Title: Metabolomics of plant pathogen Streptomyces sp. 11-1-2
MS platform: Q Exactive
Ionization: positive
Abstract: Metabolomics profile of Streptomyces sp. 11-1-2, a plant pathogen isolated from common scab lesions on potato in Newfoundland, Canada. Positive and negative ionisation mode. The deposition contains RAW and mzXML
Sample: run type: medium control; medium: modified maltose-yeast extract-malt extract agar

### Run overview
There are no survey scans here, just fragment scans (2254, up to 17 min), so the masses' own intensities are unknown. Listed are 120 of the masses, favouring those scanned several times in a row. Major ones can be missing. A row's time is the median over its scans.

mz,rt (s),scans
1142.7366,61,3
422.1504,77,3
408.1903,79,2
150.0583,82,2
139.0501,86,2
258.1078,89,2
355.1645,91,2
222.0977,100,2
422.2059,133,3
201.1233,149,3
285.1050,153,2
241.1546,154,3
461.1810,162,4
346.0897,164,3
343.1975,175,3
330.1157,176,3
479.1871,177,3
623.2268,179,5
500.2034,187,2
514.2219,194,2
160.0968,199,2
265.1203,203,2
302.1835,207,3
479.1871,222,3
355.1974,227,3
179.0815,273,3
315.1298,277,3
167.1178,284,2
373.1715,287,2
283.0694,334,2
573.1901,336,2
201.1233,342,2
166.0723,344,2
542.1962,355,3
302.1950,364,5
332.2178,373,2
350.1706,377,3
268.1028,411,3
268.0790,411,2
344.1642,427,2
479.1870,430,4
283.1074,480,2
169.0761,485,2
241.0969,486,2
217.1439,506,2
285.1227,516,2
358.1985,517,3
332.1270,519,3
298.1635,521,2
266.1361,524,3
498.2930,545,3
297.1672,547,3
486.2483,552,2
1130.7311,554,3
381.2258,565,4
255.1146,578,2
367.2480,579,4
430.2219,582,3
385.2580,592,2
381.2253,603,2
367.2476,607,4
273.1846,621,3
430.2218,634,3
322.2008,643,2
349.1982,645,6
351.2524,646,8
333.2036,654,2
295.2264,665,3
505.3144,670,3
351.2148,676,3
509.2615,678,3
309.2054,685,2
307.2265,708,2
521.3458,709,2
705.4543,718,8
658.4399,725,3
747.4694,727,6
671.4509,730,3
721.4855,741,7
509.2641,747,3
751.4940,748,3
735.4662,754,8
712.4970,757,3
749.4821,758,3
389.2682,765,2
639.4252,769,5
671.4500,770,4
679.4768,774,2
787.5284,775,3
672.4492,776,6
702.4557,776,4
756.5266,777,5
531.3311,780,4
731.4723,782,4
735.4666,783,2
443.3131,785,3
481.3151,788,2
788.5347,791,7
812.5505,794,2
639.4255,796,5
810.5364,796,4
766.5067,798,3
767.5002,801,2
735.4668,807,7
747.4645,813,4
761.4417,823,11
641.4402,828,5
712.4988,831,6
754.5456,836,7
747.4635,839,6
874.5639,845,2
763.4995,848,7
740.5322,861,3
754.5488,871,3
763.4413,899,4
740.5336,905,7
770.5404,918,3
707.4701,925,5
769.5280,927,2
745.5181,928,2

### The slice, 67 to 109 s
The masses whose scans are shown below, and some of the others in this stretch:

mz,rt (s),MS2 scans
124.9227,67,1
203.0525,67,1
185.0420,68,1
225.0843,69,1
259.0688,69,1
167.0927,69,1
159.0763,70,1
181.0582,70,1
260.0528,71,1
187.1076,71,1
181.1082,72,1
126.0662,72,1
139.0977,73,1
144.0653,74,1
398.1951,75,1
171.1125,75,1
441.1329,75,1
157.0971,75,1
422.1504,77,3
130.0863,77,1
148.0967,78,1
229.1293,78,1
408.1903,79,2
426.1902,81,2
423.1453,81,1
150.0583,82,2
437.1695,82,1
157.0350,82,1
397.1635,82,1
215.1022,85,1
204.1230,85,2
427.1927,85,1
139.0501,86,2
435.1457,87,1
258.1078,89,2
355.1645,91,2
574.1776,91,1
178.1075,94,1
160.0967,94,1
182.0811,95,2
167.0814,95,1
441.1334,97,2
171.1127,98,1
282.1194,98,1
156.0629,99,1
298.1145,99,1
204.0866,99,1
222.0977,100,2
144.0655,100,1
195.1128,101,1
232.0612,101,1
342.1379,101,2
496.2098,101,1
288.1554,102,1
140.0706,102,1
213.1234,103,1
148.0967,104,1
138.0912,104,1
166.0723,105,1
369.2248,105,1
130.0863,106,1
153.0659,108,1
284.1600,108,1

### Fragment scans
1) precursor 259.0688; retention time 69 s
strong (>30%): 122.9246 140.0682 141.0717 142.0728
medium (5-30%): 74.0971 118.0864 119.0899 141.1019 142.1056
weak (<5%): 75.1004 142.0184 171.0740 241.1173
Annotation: Tentative composition C8H16KN2O5+. Another ion of the same compound would help confirm this. Much of the strong signal is not assigned to this ion.

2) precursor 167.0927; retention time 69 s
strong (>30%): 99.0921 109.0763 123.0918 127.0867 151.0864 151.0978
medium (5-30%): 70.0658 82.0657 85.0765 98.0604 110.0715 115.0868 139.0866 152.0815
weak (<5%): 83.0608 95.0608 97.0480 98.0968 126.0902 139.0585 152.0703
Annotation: Tentative composition C7H11N4O+. Confidence 0.51.
Peaks: 127.0867 C6H11N2O+ (CN2 lost); 110.0715 C5H8N3+ (C2H3NO lost); 109.0763 C6H9N2+ (CH2N2O lost); 99.0921 C5H11N2+ (C2N2O lost); 98.0604 C5H8NO+ (C2H3N3 lost); 85.0765 C4H9N2+ (C3H2N2O lost); 82.0657 C5H8N+ (C2H3N3O lost); 70.0658 C4H8N+ (C3H3N3O lost)

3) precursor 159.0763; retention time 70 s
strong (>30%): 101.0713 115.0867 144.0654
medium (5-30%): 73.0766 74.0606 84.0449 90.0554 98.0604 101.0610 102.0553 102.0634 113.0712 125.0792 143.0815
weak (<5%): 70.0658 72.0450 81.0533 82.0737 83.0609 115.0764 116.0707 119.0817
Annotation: The ion is C6H11N2O3+. Confidence 0.98.
Peaks: 115.0867 C5H11N2O+ (CO2 lost); 113.0712 C5H9N2O+ (CH2O2 lost); 102.0553 C4H8NO2+ (C2H3NO lost); 101.0713 C4H9N2O+ (C2H2O2 lost); 98.0604 C5H8NO+ (CH3NO2 lost); 90.0554 C3H8NO2+ (C3H3NO lost); 84.0449 C4H6NO+ (C2H5NO2 lost); 83.0609 C4H7N2+ (C2H4O3 lost); 74.0606 C3H8NO+ (C3H3NO2 lost); 73.0766 C3H9N2+ (C3H2O3 lost); 72.0450 C3H6NO+ (C3H5NO2 lost)

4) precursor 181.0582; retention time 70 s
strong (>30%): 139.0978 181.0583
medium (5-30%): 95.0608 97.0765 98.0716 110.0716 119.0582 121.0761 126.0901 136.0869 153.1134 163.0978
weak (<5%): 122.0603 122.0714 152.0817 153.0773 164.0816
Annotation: The ion is C6H10N2NaO3+. Another ion of the same compound would help confirm this.

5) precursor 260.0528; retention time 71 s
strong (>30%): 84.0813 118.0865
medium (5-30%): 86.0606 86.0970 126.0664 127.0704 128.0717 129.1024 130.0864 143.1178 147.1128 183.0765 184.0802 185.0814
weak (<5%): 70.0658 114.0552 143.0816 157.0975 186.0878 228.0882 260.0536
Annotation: Tentative composition C11H11NNaO5+. Another ion of the same compound would help confirm this. Much of the strong signal is not assigned to this ion.

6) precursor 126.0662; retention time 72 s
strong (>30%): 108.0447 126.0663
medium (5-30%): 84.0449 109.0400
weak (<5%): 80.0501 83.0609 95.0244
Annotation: Likely formula C5H7N3O ([M+H]+, ion C5H8N3O+).

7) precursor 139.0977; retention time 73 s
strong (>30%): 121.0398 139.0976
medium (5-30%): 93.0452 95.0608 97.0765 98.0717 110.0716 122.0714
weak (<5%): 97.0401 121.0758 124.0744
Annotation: Likely formula C6H10N4 ([M+H]+, ion C6H11N4+).

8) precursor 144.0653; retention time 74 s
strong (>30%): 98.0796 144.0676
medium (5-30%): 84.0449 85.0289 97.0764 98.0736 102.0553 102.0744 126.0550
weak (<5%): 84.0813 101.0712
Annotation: The ion is C6H10NO3+. A better scan would help confirm this.

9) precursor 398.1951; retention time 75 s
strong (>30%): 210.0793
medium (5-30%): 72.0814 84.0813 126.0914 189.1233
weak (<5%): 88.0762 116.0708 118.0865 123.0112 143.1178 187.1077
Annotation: Small ions: 126.0914 C7H12NO+, 84.0813 C5H10N+. Formula: undetermined. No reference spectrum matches.

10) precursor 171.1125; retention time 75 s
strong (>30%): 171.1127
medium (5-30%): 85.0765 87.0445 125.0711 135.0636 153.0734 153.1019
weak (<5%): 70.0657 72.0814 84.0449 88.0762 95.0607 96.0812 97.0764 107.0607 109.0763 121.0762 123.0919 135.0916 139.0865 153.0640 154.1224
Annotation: Likely formula C8H14N2O2 ([M+H]+, ion C8H15N2O2+). Confidence 0.84.
Structure candidates for C8H14N2O2 [M+H]+, most likely first: 4-(3,4-dihydro-2H-pyrrol-5-ylamino)butanoic acid, O=C(O)CCCNC1=NCCC1, p=0.13; other, p=0.87
Peaks: 171.1127 C8H15N2O2+ (precursor); 153.1019 C8H13N2O+ (H2O lost); 139.0865 C7H11N2O+ (CH4O lost); 135.0916 C8H11N2+ (2 H2O lost); 125.0711 C6H9N2O+ (C2H6O lost); 123.0919 C7H11N2+ (CH4O2 lost); 121.0762 C7H9N2+; 109.0763 C6H9N2+ (C2H6O2 lost); 107.0607 C6H7N2+; 97.0764 C5H9N2+ (C3H6O2 lost); 96.0812 C6H10N+ (C2H5NO2 lost); 95.0607 C5H7N2+ (C3H8O2 lost); 88.0762 C4H10NO+ (C4H5NO lost); 87.0445 C4H7O2+ (C4H8N2 lost); 85.0765 C4H9N2+ (C4H6O2 lost); 84.0449 C4H6NO+ (C4H9NO lost); 72.0814 C4H10N+ (C4H5NO2 lost); 70.0657 C4H8N+ (C4H7NO2 lost)

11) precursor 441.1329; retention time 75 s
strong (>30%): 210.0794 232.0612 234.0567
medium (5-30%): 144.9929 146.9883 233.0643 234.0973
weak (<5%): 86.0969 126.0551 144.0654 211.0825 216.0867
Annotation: Tentative composition C14H30N2NaO8S2+. Confidence 0.86. Likely class: Oxazinanes.
Peaks: 234.0973 C9H16NO6+; 210.0794 C7H16NO4S+; 144.9929 C3H6NaO3S+

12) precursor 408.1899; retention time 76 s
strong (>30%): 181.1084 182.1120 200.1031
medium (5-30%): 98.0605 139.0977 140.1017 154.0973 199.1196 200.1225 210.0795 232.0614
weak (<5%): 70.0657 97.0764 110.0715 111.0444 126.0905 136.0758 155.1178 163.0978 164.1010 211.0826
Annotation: Small ions: 154.0973 C7H12N3O+, 139.0977 C6H11N4+, 98.0605 C5H8NO+. Formula: undetermined. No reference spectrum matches.

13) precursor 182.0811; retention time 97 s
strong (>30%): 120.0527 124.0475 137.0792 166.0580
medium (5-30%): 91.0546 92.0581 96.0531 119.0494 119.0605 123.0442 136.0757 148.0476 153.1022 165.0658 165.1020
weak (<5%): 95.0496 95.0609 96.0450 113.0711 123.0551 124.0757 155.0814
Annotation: The ion is C9H12NO3+. Much of the strong signal is not assigned to this ion.

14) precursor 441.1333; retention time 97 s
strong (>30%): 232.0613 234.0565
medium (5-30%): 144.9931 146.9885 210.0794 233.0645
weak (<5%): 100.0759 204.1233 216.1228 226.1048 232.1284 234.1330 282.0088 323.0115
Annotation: Tentative composition C14H30N2NaO8S2+. Confidence 0.86. Likely class: Oxazinanes.
Peaks: 210.0794 C7H16NO4S+; 144.9931 C3H6NaO3S+

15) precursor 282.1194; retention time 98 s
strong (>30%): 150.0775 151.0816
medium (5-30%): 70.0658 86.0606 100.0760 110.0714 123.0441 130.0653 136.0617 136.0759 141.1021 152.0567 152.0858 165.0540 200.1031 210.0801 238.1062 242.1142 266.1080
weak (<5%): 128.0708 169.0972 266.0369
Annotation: Tentative composition C11H16N5O4+. Confidence 0.86. Likely class: Purine nucleosides.
Peaks: 242.1142 C10H16N3O4+ (CN2 lost); 200.1031 C8H14N3O3+ (C3H2N2O lost); 169.0972 C8H13N2O2+ (C3H3N3O2 lost); 152.0567 C5H6N5O+ (C6H10O3 lost); 150.0775 C6H8N5+ (C5H8O4 lost); 141.1021 C7H13N2O+ (C4H3N3O3 lost); 136.0759 C8H10NO+ (C3H6N4O3 lost); 136.0617 C5H6N5+ (C6H10O4 lost); 130.0653 C9H8N+ (C2H8N4O4 lost); 128.0708 C6H10NO2+ (C5H6N4O2 lost); 123.0441 C7H7O2+ (C4H9N5O2 lost); 110.0714 C5H8N3+ (C6H8N2O4 lost); 100.0760 C5H10NO+ (C6H6N4O3 lost); 86.0606 C4H8NO+ (C7H8N4O3 lost); 70.0658 C4H8N+

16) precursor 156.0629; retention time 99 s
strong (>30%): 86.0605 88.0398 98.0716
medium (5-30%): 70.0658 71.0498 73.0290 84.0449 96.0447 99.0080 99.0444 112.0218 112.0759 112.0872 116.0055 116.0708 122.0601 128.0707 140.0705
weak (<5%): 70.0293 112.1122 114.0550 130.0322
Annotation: Small ions: 116.0708 C5H10NO2+, 98.0716 C4H8N3+, 88.0398 C3H6NO2+, 86.0605 C4H8NO+, 84.0449 C4H6NO+, 73.0290 C3H5O2+. Formula: undetermined. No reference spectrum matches.

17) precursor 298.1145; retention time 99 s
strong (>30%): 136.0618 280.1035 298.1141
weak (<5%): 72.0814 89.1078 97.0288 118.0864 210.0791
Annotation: The ion is C11H16N5O5+. Confidence 0.97.
Peaks: 298.1141 C11H16N5O5+ (precursor); 280.1035 C11H14N5O4+ (H2O lost); 136.0618 C5H6N5+ (C6H10O5 lost)

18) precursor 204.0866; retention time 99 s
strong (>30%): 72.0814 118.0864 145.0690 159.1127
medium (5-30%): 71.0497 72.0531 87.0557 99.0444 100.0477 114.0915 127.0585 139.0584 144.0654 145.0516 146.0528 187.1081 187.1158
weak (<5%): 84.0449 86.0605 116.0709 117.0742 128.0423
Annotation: Likely formula C8H13NO5 ([M+H]+, ion C8H14NO5+). Confidence 0.93. Likely class: Carboxylic acids and derivatives.
Peaks: 144.0654 C6H10NO3+ (C2H4O2 lost); 118.0864 C5H12NO2+ (C3H2O3 lost); 116.0709 C5H10NO2+ (C3H4O3 lost); 114.0915 C6H12NO+ (C2H2O4 lost); 99.0444 C5H7O2+ (C3H7NO3 lost); 86.0605 C4H8NO+ (C4H6O4 lost); 84.0449 C4H6NO+ (C4H8O4 lost); 72.0814 C4H10N+ (C4H4O5 lost); 71.0497 C4H7O+ (C4H7NO4 lost)

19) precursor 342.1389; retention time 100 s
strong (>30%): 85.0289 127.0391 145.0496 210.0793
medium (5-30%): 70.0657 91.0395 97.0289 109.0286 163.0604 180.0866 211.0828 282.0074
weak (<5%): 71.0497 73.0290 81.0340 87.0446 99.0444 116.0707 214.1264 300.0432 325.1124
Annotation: Likely formula C12H20O10 ([M+NH4]+, ion C12H24NO10+). Confidence 0.98.
Structure candidates for C12H20O10 [M+NH4]+, most likely first: OCC1OC(OC2(CO)OC3COC2C3O)C(O)C(O)C1O, p=0.05; OCC1OC(OC2C3COC(O3)C(O)C2O)C(O)C(O)C1O, p=0.05; OCC1OC2OC3C(OC(CO)C(O)C3O)OC2C(O)C1O, p=0.04; other, p=0.86
Peaks: 325.1124 C12H21O10+ (NH3 lost); 180.0866 C6H14NO5+ (C6H10O5 lost); 163.0604 C6H11O5+ (C6H13NO5 lost); 145.0496 C6H9O4+ (C6H15NO6 lost); 127.0391 C6H7O3+; 109.0286 C6H5O2+; 99.0444 C5H7O2+; 97.0289 C5H5O2+; 91.0395 C3H7O3+; 85.0289 C4H5O2+; 81.0340 C5H5O+

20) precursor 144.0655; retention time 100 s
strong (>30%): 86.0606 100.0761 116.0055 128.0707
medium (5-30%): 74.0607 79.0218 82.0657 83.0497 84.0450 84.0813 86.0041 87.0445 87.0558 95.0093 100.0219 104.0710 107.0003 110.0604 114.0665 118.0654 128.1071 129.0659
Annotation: The ion is C6H10NO3+.

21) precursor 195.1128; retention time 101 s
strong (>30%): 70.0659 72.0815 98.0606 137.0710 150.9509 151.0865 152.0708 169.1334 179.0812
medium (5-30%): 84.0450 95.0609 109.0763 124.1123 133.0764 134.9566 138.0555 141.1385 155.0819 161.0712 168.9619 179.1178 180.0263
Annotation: Likely formula C10H14N2O2 ([M+H]+, ion C10H15N2O2+). Confidence 0.83.
Peaks: 179.0812 C9H11N2O2+ (CH4 lost); 161.0712 C9H9N2O+; 155.0819 C7H11N2O2+ (C3H4 lost); 152.0708 C8H10NO2+ (C2H5N lost); 151.0865 C8H11N2O+ (C2H4O lost); 138.0555 C7H8NO2+ (C3H7N lost); 137.0710 C7H9N2O+ (C3H6O lost); 133.0764 C8H9N2+ (C2H6O2 lost); 124.1123 C8H14N+ (C2HNO2 lost); 109.0763 C6H9N2+ (C4H6O2 lost); 98.0606 C5H8NO+ (C5H7NO lost); 95.0609 C5H7N2+ (C5H8O2 lost); 84.0450 C4H6NO+ (C6H9NO lost); 72.0815 C4H10N+ (C6H5NO2 lost); 70.0659 C4H8N+ (C6H7NO2 lost)

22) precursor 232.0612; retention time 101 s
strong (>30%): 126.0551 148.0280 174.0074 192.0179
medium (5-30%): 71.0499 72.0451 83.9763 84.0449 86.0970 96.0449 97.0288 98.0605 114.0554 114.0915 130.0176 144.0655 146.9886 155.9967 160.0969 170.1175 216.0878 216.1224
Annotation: Small ions: 126.0551 C6H8NO2+, 97.0288 C5H5O2+, 96.0449 C5H6NO+, 84.0449 C4H6NO+. Formula: undetermined. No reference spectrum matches.

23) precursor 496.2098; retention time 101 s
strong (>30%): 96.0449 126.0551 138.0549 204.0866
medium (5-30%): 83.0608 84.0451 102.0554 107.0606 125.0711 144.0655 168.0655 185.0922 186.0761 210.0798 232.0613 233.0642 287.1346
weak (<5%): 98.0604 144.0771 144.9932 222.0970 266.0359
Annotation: Small ions: 168.0655 C8H10NO3+, 144.0655 C6H10NO3+, 138.0549 C7H8NO2+, 126.0551 C6H8NO2+, 125.0711 C6H9N2O+, 107.0606 C6H7N2+, 102.0554 C4H8NO2+, 96.0449 C5H6NO+, 83.0608 C4H7N2+. Formula: undetermined. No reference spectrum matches.

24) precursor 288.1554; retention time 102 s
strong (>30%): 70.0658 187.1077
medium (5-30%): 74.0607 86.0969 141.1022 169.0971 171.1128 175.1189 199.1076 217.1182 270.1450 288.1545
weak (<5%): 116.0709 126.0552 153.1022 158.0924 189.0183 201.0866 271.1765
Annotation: [M+H]+ of C12H21N3O5; a weak lead is Ala-Pro-Thr, CC(N)C(=O)N1CCCC1C(=O)NC(C(=O)O)C(C)O or something close to it. Confidence 0.50.
Structure candidates for C12H21N3O5 [M+H]+, most likely first: Ala-Pro-Thr, CC(N)C(=O)N1CCCC1C(=O)NC(C(=O)O)C(C)O, p=0.35; other, p=0.65
Peaks: 288.1545 C12H22N3O5+ (precursor); 270.1450 C12H20N3O4+ (H2O lost); 217.1182 C9H17N2O4+ (C3H5NO lost); 199.1076 C9H15N2O3+ (C3H7NO2 lost); 187.1077 C8H15N2O3+ (C4H7NO2 lost); 171.1128 C8H15N2O2+ (C4H7NO3 lost); 169.0971 C8H13N2O2+ (C4H9NO3 lost); 141.1022 C7H13N2O+ (C5H9NO4 lost); 86.0969 C5H12N+; 74.0607 C3H8NO+; 70.0658 C4H8N+

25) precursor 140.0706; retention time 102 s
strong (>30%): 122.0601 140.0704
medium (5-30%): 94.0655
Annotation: The ion is C7H10NO2+. Confidence 0.93.
Peaks: 140.0704 C7H10NO2+ (precursor); 122.0601 C7H8NO+ (H2O lost); 94.0655 C6H8N+ (CH2O2 lost)

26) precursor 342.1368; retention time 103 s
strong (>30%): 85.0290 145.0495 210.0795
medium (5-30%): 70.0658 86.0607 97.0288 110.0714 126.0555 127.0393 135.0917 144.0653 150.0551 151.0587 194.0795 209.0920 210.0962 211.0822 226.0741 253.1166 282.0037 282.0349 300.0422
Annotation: Tentative composition C16H24NO5S+. Confidence 0.59.
Structure candidates for C16H23NO5S [M+H]+, most likely first: Cc1ccc(S(=O)(=O)OC2CCN(C(=O)OC(C)(C)C)C2)cc1, p=0.10; other, p=0.90
Peaks: 226.0741 C7H16NO5S+ (C9H8 lost); 210.0795 C7H16NO4S+ (C9H8O lost); 151.0587 C9H11S+ (C7H13NO5 lost); 150.0551 C8H8NO2+ (C8H16O3S lost); 145.0495 C6H9O4+ (C10H15NOS lost); 144.0653 C6H10NO3+ (C10H14O2S lost); 127.0393 C6H7O3+; 126.0555 C6H8NO2+; 97.0288 C5H5O2+; 86.0607 C4H8NO+; 85.0290 C4H5O2+; 70.0658 C4H8N+

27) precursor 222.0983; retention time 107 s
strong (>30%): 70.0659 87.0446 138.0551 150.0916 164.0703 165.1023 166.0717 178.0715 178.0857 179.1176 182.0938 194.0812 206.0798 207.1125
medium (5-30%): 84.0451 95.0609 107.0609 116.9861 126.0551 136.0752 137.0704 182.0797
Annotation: Tentative composition C9H12N5O2+. The call may need more than this one scan. Confidence 0.67.
Structure candidates, most likely first: Isosepiapterin, CCC(=O)C1=Nc2c([nH]c(N)nc2=O)NC1 as [M+H]+, p=0.26; Dihydrobiopterin, CC(O)C(O)C1=Nc2c([nH]c(N)nc2=O)NC1 as [M+H-H2O]+, p=0.03; other, p=0.71
Peaks: 206.0798 C9H10N4O2+•; 182.0797 C7H10N4O2+•; 178.0857 C8H10N4O+•; 166.0717 C6H8N5O+ (C3H4O lost); 138.0551 C7H8NO2+ (C2H4N4 lost); 137.0704 C7H9N2O+ (C2H3N3O lost); 126.0551 C6H8NO2+ (C3H4N4 lost); 107.0609 C6H7N2+ (C3H5N3O2 lost); 95.0609 C5H7N2+ (C4H5N3O2 lost); 87.0446 C4H7O2+ (C5H5N5 lost); 84.0451 C4H6NO+ (C5H6N4O lost); 70.0659 C4H8N+ (C5H4N4O2 lost)

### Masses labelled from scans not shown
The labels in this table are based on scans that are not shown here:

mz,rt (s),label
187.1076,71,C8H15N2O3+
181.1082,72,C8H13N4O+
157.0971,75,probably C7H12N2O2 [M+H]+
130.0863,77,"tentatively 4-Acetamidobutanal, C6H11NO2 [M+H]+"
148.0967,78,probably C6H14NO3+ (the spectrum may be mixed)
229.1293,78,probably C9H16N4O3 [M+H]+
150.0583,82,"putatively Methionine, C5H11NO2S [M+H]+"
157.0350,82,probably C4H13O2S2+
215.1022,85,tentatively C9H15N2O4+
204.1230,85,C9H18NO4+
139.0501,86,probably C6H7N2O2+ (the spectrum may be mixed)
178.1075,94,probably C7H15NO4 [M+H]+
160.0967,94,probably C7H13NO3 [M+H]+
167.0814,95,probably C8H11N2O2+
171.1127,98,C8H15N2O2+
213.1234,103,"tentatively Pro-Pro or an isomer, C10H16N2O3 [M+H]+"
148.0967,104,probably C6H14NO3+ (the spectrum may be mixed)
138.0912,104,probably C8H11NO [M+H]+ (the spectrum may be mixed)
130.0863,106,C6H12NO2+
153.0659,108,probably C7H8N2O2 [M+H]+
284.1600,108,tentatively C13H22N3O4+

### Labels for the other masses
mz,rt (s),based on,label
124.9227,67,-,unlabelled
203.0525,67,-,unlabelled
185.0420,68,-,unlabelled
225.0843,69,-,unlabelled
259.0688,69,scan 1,tentatively C8H16KN2O5+ (the spectrum may be mixed)
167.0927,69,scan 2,tentatively C7H11N4O+
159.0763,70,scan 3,C6H11N2O3+
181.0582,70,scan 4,probably C6H10N2NaO3+
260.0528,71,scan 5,tentatively C11H11NNaO5+ (the spectrum may be mixed)
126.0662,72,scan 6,probably C5H7N3O [M+H]+
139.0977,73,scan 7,probably C6H10N4 [M+H]+
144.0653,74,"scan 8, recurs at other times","probably C6H10NO3+ (perhaps background, or a peak's tail)"
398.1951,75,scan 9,unlabelled
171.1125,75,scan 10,probably C8H14N2O2 [M+H]+
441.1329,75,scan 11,tentatively C14H30N2NaO8S2+
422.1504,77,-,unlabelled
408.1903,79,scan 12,unlabelled
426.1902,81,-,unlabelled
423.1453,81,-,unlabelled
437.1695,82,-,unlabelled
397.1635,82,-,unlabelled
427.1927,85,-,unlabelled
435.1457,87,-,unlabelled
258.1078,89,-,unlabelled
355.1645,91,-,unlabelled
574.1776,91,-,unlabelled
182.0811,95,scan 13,probably C9H12NO3+ (the spectrum may be mixed)
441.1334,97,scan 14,tentatively C14H30N2NaO8S2+
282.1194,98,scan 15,tentatively C11H16N5O4+
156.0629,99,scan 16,unlabelled
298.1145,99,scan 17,C11H16N5O5+
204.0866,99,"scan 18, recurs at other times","probably C8H13NO5 [M+H]+ (perhaps background, or a peak's tail)"
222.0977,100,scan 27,tentatively C9H12N5O2+
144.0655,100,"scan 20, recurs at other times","probably C6H10NO3+ (perhaps background, or a peak's tail)"
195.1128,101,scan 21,probably C10H14N2O2 [M+H]+
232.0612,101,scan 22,unlabelled
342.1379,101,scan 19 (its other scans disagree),probably C12H20O10 [M+NH4]+
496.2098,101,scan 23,unlabelled
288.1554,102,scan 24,"tentatively Ala-Pro-Thr or an isomer, C12H21N3O5 [M+H]+"
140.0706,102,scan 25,C7H10NO2+
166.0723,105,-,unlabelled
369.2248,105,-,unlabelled